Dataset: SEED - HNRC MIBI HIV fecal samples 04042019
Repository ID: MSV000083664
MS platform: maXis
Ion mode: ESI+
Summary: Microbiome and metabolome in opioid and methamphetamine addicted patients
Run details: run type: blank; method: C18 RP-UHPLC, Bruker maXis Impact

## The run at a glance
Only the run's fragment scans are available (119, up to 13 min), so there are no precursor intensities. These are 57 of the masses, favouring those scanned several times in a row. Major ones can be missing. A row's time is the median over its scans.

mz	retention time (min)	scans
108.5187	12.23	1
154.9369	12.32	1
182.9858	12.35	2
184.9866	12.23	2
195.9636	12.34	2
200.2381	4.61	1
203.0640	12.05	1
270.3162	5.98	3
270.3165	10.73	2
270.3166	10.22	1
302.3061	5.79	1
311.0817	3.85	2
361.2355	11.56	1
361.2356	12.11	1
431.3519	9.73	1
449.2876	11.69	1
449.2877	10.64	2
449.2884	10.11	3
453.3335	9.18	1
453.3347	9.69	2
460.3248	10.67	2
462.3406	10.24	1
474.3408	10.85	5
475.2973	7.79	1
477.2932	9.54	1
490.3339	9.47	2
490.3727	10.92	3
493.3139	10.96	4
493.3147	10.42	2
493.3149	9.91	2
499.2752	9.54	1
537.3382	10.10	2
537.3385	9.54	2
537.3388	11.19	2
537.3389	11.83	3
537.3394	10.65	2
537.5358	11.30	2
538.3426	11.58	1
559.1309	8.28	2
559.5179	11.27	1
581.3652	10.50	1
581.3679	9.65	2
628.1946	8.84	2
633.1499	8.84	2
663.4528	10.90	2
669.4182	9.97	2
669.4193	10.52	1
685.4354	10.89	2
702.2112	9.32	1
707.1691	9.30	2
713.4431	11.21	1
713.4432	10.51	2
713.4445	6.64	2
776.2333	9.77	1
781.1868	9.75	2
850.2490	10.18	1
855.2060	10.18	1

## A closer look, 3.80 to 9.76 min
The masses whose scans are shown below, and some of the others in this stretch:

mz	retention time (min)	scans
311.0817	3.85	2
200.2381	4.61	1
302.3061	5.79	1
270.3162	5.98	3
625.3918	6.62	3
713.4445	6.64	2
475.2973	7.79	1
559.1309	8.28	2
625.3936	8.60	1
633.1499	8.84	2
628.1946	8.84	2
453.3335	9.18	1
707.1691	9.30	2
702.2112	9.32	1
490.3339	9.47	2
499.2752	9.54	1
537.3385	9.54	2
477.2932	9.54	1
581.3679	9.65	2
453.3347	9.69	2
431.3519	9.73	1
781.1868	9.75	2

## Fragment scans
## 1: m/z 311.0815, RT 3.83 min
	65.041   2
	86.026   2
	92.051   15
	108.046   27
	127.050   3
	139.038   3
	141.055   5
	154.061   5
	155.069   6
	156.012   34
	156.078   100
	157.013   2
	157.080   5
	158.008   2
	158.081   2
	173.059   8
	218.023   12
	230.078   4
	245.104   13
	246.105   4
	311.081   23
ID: Peaks explained: 245.104 C12H13N4O2+, 218.023 C6H8N3O4S+, 156.012 C6H6NO2S+, 92.051 C6H6N+. [M+H]+ of C12H14N4O4S, probably Sulfadimethoxine, COc1cc(NS(=O)(=O)c2ccc(N)cc2)nc(OC)n1. Likely class: Benzene and substituted derivatives.
Ranked candidates for C12H14N4O4S [M+H]+: Sulfadimethoxine, COc1cc(NS(=O)(=O)c2ccc(N)cc2)nc(OC)n1 (0.79) | sulphamoprine, COc1cc(OC)nc(NS(=O)(=O)c2ccc(N)cc2)n1 (0.09) | Sulfadoxine, COc1ncnc(NS(=O)(=O)c2ccc(N)cc2)c1OC (0.05) | not listed (0.07)

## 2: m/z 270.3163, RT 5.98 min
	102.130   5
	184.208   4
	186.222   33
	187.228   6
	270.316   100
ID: The ion is C18H40N+. Likely class: Organonitrogen compounds. This scan alone may not settle the call.

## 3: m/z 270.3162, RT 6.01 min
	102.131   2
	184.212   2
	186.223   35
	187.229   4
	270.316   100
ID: Ion formula probably C18H40N+. This scan alone may not settle the call.

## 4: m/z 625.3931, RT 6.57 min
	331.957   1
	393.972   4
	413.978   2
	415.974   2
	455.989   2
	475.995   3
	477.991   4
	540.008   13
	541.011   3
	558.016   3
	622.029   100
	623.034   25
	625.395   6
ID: The ion is C32H58NaO10+. This ion alone may not settle the call. Some main peaks are unassigned, so the spectrum may be mixed.

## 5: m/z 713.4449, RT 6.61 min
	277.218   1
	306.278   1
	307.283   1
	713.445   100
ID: The ion is C36H66NaO12+. This ion alone may not settle the call.

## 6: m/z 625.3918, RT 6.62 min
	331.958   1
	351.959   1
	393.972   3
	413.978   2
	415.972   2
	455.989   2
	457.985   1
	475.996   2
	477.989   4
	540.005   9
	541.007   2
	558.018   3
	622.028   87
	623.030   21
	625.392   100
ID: The ion is C32H58NaO10+. This ion alone may not settle the call. Some main peaks are unassigned, so the spectrum may be mixed.

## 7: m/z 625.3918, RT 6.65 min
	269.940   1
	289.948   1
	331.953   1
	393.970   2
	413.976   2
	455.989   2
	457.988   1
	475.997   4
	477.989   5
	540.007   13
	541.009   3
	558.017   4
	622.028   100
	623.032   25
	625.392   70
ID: The ion is C32H58NaO10+. This ion alone may not settle the call. Some main peaks are unassigned, so the spectrum may be mixed.

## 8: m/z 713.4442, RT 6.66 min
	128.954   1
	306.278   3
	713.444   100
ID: Ion formula probably C36H66NaO12+. This ion alone may not settle the call.

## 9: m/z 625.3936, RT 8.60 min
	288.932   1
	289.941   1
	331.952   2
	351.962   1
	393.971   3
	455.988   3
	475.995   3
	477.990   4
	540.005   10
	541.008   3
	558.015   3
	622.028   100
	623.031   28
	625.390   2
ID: Ion formula probably C34H57O10+. The call may need more than this one scan. Some main peaks are unassigned, so the spectrum may be mixed.

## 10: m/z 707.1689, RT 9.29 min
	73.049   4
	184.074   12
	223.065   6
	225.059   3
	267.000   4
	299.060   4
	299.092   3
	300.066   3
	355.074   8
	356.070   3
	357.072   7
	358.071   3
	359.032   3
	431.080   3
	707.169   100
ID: Likely siloxane background ion. This scan alone may not settle the call.

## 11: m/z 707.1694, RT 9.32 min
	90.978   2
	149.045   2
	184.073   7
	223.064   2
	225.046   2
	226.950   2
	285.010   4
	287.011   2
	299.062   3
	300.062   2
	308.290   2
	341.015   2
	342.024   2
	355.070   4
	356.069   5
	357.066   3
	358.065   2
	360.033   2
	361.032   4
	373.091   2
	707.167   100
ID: Likely siloxane background ion. This scan alone may not settle the call.

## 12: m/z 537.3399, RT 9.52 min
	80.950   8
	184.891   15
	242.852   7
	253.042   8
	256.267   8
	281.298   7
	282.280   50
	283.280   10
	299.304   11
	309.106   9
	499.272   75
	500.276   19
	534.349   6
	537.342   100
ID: The ion is C28H50NaO8+. This ion alone may not settle the call. Some main peaks are unassigned, so the spectrum may be mixed.

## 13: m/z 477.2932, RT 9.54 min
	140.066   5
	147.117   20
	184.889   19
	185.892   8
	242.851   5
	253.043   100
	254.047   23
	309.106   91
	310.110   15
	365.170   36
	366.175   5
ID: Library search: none. Ranked ion formulas (unconfirmed): C30H41N2OS+ 0.09.

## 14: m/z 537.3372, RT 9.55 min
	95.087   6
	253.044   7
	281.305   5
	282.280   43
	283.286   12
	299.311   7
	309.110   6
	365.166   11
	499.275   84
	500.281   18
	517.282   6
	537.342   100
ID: Ion formula probably C28H50NaO8+. This ion alone may not settle the call. Some main peaks are unassigned, so the spectrum may be mixed.

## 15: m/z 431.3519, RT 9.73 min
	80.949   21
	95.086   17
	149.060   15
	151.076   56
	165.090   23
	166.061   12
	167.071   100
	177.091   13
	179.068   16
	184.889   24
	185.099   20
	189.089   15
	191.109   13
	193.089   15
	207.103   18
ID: Ion formula probably C28H47O3+. The call may need more than this one scan.

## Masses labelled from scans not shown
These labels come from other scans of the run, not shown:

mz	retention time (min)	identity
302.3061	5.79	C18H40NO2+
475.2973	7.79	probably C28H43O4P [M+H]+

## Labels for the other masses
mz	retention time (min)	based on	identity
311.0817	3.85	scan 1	likely Sulfadimethoxine, C12H14N4O4S [M+H]+, often an added standard
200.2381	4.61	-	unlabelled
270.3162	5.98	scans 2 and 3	probably C18H40N+
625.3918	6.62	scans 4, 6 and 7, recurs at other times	probably C32H58NaO10+ (the spectrum may be mixed) (perhaps background, or a peak's tail)
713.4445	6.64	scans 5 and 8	probably C36H66NaO12+
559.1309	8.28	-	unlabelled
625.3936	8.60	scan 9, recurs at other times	tentatively C34H57O10+ (the spectrum may be mixed) (perhaps background, or a peak's tail)
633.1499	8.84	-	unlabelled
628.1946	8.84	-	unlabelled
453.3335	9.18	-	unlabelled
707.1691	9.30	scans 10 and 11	probably a siloxane background ion
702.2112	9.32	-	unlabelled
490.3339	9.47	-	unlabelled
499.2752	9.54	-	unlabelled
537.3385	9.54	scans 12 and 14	probably C28H50NaO8+ (the spectrum may be mixed)
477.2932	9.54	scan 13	unlabelled
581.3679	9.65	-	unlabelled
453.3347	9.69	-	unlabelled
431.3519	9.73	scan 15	tentatively C28H47O3+
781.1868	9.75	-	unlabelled